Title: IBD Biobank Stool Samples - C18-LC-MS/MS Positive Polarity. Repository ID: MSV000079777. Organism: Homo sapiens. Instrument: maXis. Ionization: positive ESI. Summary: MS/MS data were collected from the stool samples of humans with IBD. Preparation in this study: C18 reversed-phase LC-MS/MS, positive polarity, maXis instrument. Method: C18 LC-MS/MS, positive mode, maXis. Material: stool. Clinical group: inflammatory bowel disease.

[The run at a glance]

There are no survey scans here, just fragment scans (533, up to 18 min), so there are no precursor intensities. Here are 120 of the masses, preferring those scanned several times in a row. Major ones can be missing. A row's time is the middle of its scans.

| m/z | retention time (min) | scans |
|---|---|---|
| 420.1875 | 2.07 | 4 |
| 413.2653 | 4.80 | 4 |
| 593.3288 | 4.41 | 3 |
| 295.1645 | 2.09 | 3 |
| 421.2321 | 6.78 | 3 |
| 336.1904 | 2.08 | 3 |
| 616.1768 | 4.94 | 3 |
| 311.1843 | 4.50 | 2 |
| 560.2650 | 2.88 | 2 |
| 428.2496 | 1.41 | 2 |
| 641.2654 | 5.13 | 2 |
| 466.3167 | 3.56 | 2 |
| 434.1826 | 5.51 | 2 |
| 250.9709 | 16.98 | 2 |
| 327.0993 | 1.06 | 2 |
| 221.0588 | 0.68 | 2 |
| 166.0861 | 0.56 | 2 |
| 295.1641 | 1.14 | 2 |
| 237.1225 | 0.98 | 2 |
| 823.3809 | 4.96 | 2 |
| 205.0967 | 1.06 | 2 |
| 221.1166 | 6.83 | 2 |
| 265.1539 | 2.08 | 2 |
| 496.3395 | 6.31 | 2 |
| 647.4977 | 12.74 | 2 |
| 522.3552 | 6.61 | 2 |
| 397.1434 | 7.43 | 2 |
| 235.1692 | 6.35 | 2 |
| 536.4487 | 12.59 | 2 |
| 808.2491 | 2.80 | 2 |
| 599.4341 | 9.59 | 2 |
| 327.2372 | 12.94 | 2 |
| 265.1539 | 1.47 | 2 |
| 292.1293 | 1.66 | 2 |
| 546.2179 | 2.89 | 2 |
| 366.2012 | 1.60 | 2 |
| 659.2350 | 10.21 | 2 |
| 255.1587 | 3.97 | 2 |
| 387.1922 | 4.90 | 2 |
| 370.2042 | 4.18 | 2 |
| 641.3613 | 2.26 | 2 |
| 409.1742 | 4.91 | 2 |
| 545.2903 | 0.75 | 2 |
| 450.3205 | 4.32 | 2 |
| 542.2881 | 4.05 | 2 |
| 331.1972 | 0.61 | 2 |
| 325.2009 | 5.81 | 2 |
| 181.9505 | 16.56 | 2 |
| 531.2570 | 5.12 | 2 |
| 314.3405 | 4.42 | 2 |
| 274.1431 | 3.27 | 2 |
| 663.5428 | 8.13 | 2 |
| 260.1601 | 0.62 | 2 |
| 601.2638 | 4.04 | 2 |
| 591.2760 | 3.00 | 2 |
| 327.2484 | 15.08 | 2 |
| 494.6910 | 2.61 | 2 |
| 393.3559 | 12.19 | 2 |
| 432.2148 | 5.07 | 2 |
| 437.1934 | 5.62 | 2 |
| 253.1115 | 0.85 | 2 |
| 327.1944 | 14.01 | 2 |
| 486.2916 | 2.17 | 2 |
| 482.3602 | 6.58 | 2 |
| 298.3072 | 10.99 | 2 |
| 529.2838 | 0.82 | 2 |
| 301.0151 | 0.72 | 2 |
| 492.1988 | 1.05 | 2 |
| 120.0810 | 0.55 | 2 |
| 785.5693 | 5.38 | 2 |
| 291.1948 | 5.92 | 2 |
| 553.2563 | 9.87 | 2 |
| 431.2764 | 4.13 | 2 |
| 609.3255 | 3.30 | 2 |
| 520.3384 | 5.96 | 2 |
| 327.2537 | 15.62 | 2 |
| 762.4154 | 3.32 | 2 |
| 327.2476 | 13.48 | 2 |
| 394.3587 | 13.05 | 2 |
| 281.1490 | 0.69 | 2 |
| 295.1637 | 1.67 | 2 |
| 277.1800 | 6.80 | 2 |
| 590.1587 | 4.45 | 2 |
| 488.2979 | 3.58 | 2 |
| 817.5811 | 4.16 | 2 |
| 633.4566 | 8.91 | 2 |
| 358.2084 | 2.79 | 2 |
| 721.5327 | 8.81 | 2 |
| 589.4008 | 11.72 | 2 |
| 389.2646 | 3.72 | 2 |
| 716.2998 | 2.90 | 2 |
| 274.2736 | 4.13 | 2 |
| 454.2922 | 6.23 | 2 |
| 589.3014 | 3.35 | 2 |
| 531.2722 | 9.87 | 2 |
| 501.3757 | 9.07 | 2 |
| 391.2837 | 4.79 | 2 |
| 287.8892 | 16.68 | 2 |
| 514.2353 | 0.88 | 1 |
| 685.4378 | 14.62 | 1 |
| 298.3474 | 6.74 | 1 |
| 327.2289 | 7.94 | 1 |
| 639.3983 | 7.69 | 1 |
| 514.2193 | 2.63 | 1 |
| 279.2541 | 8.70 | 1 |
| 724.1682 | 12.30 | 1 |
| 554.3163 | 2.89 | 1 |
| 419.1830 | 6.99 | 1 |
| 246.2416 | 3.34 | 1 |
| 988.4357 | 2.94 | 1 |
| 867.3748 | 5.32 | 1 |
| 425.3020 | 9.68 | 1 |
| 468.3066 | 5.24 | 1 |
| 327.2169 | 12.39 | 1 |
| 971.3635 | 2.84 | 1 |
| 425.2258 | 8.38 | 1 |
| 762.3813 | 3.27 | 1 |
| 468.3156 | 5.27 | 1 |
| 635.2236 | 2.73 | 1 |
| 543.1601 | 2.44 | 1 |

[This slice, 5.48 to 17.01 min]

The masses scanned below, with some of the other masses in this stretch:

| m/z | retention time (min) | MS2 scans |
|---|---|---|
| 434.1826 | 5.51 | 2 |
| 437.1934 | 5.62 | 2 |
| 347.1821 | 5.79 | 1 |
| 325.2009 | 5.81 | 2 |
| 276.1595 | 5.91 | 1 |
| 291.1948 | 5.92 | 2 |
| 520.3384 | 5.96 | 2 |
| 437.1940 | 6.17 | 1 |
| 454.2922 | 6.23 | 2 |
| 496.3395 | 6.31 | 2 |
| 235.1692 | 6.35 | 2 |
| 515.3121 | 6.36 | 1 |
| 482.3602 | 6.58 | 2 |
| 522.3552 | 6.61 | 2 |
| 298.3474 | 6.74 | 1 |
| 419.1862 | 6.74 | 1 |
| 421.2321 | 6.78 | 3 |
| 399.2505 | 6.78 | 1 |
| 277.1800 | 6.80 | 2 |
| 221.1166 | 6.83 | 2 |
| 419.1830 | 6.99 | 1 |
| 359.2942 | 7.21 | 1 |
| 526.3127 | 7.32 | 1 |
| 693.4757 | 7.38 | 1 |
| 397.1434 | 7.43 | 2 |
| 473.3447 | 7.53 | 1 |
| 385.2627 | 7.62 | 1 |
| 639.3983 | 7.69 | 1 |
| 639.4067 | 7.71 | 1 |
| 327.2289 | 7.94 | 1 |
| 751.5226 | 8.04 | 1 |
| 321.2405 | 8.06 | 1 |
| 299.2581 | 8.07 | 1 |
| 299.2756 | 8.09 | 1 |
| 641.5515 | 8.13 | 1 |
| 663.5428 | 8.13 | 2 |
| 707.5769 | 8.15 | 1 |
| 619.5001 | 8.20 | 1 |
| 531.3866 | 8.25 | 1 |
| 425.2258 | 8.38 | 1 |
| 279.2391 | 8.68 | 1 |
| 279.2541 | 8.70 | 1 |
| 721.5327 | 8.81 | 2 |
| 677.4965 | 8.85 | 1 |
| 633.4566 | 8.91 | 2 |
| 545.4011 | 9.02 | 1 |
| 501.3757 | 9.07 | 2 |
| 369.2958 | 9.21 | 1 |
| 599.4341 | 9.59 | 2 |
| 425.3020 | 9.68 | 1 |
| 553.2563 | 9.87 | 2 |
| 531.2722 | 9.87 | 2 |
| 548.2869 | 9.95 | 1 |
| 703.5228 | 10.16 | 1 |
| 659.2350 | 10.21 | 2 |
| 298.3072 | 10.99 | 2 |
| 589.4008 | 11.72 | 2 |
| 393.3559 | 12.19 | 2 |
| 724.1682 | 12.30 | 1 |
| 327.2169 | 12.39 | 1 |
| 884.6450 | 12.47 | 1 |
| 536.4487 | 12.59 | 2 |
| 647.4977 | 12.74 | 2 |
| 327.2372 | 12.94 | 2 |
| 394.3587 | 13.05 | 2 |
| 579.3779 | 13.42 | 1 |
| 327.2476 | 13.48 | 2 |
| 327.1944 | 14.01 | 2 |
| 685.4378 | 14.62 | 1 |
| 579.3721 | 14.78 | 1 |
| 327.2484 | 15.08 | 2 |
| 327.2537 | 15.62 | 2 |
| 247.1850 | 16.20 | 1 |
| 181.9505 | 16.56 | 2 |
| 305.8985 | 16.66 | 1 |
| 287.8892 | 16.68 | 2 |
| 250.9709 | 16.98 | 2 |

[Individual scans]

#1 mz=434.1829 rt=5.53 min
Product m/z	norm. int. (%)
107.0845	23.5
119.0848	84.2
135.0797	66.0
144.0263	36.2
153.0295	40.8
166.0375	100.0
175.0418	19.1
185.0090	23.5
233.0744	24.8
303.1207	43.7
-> By mass alone: 119.0848 C9H11+. Formula: undetermined. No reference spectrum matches.

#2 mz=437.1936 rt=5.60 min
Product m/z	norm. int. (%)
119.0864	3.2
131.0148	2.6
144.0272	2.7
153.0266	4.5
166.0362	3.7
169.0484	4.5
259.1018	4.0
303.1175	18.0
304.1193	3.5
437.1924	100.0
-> Ion formula probably C24H30NaO6+. This scan alone may not settle the call.

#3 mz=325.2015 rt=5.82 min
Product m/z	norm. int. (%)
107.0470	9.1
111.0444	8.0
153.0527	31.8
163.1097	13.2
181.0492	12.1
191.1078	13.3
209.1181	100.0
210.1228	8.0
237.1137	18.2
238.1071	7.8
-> Ion formula probably C18H29O5+. This spectrum alone may not be enough to confirm it.

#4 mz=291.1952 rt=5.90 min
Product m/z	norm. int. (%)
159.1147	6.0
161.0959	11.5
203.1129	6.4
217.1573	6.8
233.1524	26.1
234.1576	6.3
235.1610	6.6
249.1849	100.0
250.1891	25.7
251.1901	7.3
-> The ion is C18H27O3+.
Peak formulas, by exact mass: 249.1849: C16H25O2+ (loss of C2H2O) | 233.1524: C15H21O2+ (loss of C3H6O) | 217.1573: C15H21O+ (loss of C3H6O2) | 161.0959: C11H13O+ (loss of C7H14O2)

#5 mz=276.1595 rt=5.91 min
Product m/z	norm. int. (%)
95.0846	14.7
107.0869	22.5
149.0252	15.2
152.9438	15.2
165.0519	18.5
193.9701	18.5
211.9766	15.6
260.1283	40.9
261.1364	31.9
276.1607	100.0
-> Ion C16H22NO3+, likely [M+H]+ of C16H21NO3; structure open.

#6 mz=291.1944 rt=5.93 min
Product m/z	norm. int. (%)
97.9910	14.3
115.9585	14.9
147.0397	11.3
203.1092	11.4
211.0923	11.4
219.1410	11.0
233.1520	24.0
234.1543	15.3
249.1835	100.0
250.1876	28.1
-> Ion formula probably C18H27O3+.
Peak formulas, by exact mass: 249.1835: C16H25O2+ (loss of C2H2O) | 233.1520: C15H21O2+ (loss of C3H6O)

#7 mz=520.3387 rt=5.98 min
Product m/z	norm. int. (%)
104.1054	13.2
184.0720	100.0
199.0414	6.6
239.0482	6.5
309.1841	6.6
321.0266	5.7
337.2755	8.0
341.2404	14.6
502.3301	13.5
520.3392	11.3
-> Lipid: LPC 18:2 (C26H50NO7P, [M+H]+).
Peak formulas, by exact mass: 520.3392: C26H51NO7P+ precursor | 502.3301: C26H49NO6P+ (loss of H2O) | 184.0720: C5H15NO4P+

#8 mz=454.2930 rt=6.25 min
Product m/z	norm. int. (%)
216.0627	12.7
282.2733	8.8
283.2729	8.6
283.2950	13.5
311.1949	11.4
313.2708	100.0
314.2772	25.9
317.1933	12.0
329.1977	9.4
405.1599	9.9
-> Lipid: LPE 16:0 (C21H44NO7P, [M+H]+).
Peak formulas, by exact mass: 313.2708: C19H37O3+ (loss of C2H8NO4P) | 311.1949: C14H32O5P+ (loss of C7H13NO2) | 216.0627: C5H15NO6P+

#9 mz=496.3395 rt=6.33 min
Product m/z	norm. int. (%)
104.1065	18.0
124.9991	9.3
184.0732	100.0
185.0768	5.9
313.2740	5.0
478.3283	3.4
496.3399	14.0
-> Level 3: LPC 16:0 | C24H50NO7P | [M+H]+. Branching and the place of the chain on the backbone are not determined.
Peak formulas, by exact mass: 496.3399: C24H51NO7P+ precursor | 313.2740: C19H37O3+ (loss of C5H14NO4P) | 184.0732: C5H15NO4P+ | 124.9991: C2H6O4P+ | 104.1065: C5H14NO+

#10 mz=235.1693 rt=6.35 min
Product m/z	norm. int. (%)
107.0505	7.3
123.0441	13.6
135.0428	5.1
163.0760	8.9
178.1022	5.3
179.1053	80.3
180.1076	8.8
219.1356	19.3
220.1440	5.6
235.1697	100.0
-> Ion C15H23O2+, likely [M+H]+ of C15H22O2; structure open.
Peak formulas, by exact mass: 235.1697: C15H23O2+ precursor | 219.1356: C14H19O2+ (loss of CH4) | 179.1053: C11H15O2+ (loss of C4H8) | 163.0760: C10H11O2+ (loss of C5H12) | 135.0428: C8H7O2+ (loss of C7H16) | 123.0441: C7H7O2+ (loss of C8H16)

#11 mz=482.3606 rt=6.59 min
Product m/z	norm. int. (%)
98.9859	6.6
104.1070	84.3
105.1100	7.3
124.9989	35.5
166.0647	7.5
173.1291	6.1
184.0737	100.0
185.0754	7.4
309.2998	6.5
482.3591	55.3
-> A weak lead: PC O-16:0, C24H52NO6P, [M+H]+. This scan alone may not settle the call.
Peak formulas, by exact mass: 482.3591: C24H53NO6P+ precursor | 124.9989: C2H6O4P+ | 104.1070: C5H14NO+

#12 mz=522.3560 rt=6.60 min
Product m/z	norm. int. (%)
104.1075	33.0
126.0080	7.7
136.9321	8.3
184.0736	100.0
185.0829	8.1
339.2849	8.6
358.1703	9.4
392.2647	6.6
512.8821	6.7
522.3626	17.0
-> [M+H]+ of LPC 18:1, C26H52NO7P (rule-based lipid annotation).
Peak formulas, by exact mass: 184.0736: C5H15NO4P+ | 104.1075: C5H14NO+

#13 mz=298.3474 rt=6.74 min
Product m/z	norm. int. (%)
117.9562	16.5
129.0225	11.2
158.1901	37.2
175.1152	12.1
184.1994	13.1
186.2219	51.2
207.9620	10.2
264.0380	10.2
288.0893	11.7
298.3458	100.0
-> Ion formula probably C20H44N+.

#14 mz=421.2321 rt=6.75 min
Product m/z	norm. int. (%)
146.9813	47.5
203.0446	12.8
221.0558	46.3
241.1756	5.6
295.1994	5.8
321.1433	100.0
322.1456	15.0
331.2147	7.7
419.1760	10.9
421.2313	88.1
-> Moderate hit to Tri(butoxyethyl)phosphate, CCCCOCCOP(=O)(OCCOCCCC)OCCOCCCC; C18H39O7P as [M+Na]+. The formula is firmer than the structure.
Peak formulas, by exact mass: 421.2313: C18H39NaO7P+ precursor | 321.1433: C12H27NaO6P+ (loss of C6H12O) | 241.1756: C12H26NaO3+ (loss of C6H13O4P) | 146.9813: C2H5NaO4P+

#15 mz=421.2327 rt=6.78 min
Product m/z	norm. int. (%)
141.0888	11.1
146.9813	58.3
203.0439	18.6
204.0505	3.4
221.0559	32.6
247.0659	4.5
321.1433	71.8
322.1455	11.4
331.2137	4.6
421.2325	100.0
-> The ion is C18H39NaO7P+.
Peak formulas, by exact mass: 421.2325: C18H39NaO7P+ precursor | 321.1433: C12H27NaO6P+ (loss of C6H12O) | 203.0439: C6H13NaO4P+ | 146.9813: C2H5NaO4P+ | 141.0888: C6H14NaO2+

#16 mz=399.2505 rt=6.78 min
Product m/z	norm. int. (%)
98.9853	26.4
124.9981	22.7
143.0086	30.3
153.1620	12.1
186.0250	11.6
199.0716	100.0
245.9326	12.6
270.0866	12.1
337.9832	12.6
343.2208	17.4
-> Comes out with scan 14, and the two masses fit one molecule, C18H39O7P, as [M+Na]+ there and [M+H]+ here. That would make the ion C18H40O7P+.

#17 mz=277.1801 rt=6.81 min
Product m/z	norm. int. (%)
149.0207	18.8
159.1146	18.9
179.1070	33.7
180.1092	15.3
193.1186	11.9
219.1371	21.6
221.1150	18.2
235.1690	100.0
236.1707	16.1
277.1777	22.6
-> Ion formula probably C17H25O3+.
Peak formulas, by exact mass: 277.1777: C17H25O3+ precursor | 235.1690: C15H23O2+ (loss of C2H2O) | 221.1150: C13H17O3+ (loss of C4H8) | 219.1371: C14H19O2+ (loss of C3H6O) | 179.1070: C11H15O2+ (loss of C6H10O)

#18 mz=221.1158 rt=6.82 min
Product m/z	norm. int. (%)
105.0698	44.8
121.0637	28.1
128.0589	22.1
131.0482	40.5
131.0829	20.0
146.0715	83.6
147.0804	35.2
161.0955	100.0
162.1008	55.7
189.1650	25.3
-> Ion formula probably C13H17O3+.

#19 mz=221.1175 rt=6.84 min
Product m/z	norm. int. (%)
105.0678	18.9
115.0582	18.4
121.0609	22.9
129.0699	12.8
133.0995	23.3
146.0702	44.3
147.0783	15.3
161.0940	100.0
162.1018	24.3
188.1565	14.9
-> Ion formula probably C13H17O3+. This scan alone may not settle the call. Some main peaks are unassigned, so the spectrum may be mixed.

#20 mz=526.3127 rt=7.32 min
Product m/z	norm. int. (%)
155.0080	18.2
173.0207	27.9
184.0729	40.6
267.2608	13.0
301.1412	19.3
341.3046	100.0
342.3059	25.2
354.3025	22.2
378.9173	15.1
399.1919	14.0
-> A weak lead: LPS 18:0, C24H48NO9P, [M+H]+.

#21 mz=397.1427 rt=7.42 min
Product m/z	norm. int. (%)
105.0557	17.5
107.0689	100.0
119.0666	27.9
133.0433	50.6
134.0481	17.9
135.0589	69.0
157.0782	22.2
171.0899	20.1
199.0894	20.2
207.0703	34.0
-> By mass alone: 107.0689 C4H11O3+. Ranked ion formulas (unconfirmed): C18H25N2O6S+ 0.12. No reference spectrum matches.

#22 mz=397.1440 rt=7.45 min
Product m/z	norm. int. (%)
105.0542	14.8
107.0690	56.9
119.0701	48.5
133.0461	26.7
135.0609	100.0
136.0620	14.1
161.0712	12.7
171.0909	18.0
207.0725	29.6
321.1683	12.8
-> By mass alone: 171.0909 C11H11N2+, 119.0701 C5H11O3+, 107.0690 C4H11O3+, 105.0542 C4H9O3+. Formula: undetermined. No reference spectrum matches.

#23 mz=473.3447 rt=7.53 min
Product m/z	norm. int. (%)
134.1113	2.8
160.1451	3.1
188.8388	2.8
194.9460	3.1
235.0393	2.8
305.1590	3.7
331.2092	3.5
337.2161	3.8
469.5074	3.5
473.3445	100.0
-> Ion formula probably C24H50NaO7+. This ion alone may not settle the call.

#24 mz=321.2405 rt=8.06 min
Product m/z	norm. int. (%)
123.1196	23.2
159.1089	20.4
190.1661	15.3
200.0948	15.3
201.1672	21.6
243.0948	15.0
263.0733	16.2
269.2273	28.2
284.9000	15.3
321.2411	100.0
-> Ion formula probably C18H34NaO3+. This ion alone may not settle the call. Some main peaks are unassigned, so the spectrum may be mixed.

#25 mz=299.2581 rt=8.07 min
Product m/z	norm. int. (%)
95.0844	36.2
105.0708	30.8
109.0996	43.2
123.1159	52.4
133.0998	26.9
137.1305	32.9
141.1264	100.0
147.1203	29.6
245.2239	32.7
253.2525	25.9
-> [M+H]+ of C18H34O3; best candidate, uncertain: 10-Oxooctadecanoic acid, CCCCCCCCC(=O)CCCCCCCCC(=O)O.
Peak formulas, by exact mass: 253.2525: C17H33O+ (loss of CH2O2) | 245.2239: C18H29+ (loss of 3 H2O) | 141.1264: C9H17O+ (loss of C9H18O2) | 133.0998: C10H13+ | 123.1159: C9H15+ (loss of C9H20O3) | 109.0996: C8H13+ (loss of C10H22O3) | 95.0844: C7H11+
Candidates for C18H34O3 [M+H]+, with the chance of each: 10-Oxooctadecanoic acid, CCCCCCCCC(=O)CCCCCCCCC(=O)O (59%) | FA 18:1+1O, CCCCCCCCC1OC1CCCCCCCC(=O)O (4%) | none of these (37%)

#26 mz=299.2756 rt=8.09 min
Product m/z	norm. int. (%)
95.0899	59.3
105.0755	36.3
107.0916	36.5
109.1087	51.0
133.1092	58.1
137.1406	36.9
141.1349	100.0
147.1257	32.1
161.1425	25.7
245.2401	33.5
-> Formula: undetermined. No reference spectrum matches.

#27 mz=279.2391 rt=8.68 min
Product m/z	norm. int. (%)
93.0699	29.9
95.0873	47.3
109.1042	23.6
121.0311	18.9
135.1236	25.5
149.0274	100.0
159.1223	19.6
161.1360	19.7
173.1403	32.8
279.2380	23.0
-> Formula: undetermined. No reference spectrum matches.

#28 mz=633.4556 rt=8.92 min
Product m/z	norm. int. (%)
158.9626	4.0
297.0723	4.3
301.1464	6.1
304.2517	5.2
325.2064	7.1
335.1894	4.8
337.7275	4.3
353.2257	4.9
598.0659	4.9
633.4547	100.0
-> Ion formula probably C32H66NaO10+. This ion alone may not settle the call.

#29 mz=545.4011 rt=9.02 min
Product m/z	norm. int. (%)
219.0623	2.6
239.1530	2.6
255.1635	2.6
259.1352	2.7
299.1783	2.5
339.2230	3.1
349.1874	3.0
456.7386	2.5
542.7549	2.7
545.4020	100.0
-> Ion formula probably C28H58NaO8+. This ion alone may not settle the call.

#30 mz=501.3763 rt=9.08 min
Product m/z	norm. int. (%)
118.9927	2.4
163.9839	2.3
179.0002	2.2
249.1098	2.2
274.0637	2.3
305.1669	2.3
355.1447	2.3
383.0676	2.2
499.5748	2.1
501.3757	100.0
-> Ion formula probably C26H54NaO7+. This ion alone may not settle the call.

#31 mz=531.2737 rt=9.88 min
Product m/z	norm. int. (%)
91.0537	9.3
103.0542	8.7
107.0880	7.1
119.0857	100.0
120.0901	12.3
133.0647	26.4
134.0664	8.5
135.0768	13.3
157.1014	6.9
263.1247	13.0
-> By mass alone: 157.1014 C12H13+, 119.0857 C9H11+, 103.0542 C8H7+, 91.0537 C7H7+. Formula: undetermined. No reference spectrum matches.

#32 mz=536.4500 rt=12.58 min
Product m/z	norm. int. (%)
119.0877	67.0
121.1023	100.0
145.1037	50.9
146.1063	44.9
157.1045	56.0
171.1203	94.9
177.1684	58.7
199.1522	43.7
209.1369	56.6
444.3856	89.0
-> Formula: undetermined. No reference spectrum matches.

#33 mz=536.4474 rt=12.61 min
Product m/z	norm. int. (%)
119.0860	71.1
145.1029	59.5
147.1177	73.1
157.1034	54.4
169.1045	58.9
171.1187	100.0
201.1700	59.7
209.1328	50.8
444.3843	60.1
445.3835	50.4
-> Neutral losses: C3H9NO2 to 445.3835. By mass alone: 119.0860 C9H11+. Formula: undetermined. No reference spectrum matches.

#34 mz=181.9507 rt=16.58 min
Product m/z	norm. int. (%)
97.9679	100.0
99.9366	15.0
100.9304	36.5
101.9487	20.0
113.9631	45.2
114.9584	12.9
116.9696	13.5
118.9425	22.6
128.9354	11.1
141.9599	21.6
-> Reads as inorganic or metal-containing ion.

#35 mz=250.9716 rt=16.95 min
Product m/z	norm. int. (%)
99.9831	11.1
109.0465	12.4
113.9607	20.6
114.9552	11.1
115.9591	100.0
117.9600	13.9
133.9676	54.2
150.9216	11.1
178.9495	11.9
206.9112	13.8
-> Formula: undetermined. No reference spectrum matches.

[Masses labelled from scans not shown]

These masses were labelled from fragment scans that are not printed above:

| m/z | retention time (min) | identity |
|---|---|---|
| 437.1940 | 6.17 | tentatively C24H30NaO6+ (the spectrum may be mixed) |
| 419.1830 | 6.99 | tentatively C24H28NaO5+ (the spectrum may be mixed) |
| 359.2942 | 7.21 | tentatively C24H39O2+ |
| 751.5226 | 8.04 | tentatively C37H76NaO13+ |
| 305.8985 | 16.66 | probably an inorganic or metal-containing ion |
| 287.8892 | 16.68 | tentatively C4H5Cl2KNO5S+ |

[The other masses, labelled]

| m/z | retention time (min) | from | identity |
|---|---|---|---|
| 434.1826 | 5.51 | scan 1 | unlabelled |
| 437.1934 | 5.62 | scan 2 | tentatively C24H30NaO6+ |
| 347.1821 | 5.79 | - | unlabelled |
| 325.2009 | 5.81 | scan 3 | tentatively C18H29O5+ |
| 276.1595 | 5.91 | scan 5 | probably C16H21NO3 [M+H]+ |
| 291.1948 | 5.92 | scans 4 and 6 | C18H27O3+ |
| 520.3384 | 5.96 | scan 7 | LPC 18:2, C26H50NO7P [M+H]+ |
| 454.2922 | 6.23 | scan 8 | LPE 16:0, C21H44NO7P [M+H]+ |
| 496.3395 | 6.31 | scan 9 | LPC 16:0, C24H50NO7P [M+H]+ |
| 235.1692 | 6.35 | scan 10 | probably C15H22O2 [M+H]+ |
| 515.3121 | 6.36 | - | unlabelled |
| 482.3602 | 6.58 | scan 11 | tentatively PC O-16:0, C24H52NO6P [M+H]+ |
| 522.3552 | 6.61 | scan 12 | LPC 18:1, C26H52NO7P [M+H]+ |
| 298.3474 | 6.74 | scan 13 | tentatively C20H44N+ |
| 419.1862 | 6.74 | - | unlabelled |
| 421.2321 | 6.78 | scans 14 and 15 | tentatively Tri(butoxyethyl)phosphate or an isomer, C18H39O7P [M+Na]+, usually a lab contaminant |
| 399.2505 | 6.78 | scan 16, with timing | probably [M+H]+ of the molecule that gives 421.2321 (tentatively Tri(butoxyethyl)phosphate or an isomer), usually a lab contaminant |
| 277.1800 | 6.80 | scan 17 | tentatively C17H25O3+ |
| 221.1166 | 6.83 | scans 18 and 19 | tentatively C13H17O3+ |
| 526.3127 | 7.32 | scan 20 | tentatively LPS 18:0, C24H48NO9P [M+H]+ |
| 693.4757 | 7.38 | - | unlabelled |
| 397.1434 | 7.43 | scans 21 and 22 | unlabelled |
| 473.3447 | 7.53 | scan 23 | tentatively C24H50NaO7+ |
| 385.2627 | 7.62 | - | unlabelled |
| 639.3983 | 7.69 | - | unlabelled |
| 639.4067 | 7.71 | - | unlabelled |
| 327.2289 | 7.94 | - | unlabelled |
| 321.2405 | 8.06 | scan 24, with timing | probably [M+Na]+ of the molecule that gives 299.2581 (tentatively 10-Oxooctadecanoic acid) |
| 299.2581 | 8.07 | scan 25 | tentatively 10-Oxooctadecanoic acid, C18H34O3 [M+H]+ |
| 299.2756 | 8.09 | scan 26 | unlabelled |
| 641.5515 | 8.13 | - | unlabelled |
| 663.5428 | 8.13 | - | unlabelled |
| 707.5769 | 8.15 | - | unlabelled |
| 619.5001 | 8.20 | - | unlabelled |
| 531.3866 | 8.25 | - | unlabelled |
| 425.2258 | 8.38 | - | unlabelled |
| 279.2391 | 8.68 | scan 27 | unlabelled |
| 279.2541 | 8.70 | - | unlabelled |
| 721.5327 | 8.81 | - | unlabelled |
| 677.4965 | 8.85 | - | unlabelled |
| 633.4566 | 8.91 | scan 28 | tentatively C32H66NaO10+ |
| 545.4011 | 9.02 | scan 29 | tentatively C28H58NaO8+ |
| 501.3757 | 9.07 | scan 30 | tentatively C26H54NaO7+ |
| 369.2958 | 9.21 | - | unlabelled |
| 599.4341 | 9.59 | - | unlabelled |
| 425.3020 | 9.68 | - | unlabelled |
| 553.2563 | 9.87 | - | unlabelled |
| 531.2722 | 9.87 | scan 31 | unlabelled |
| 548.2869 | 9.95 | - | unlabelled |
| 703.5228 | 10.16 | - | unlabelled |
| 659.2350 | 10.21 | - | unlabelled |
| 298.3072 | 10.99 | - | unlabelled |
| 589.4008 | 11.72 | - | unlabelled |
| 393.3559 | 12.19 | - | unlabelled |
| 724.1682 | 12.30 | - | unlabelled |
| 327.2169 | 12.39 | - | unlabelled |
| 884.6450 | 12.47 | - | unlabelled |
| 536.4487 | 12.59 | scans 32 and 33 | unlabelled |
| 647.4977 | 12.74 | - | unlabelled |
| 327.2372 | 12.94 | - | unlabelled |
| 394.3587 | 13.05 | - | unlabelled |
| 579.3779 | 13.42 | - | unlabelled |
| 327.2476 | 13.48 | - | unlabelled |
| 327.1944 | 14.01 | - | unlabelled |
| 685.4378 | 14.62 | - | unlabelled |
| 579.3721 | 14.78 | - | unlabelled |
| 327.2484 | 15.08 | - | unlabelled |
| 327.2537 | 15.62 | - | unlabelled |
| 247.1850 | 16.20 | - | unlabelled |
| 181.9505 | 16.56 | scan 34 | probably an inorganic or metal-containing ion |
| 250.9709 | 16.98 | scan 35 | unlabelled |

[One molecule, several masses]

- At 6.78 min, 2 masses probably come from one molecule, tentatively Tri(butoxyethyl)phosphate or an isomer (C18H39O7P), usually a lab contaminant: 421.2321 [M+Na]+ and 399.2505 [M+H]+.
- At 8.07 min, 2 masses probably come from one molecule, tentatively 10-Oxooctadecanoic acid (C18H34O3): 299.2581 [M+H]+ and 321.2405 [M+Na]+.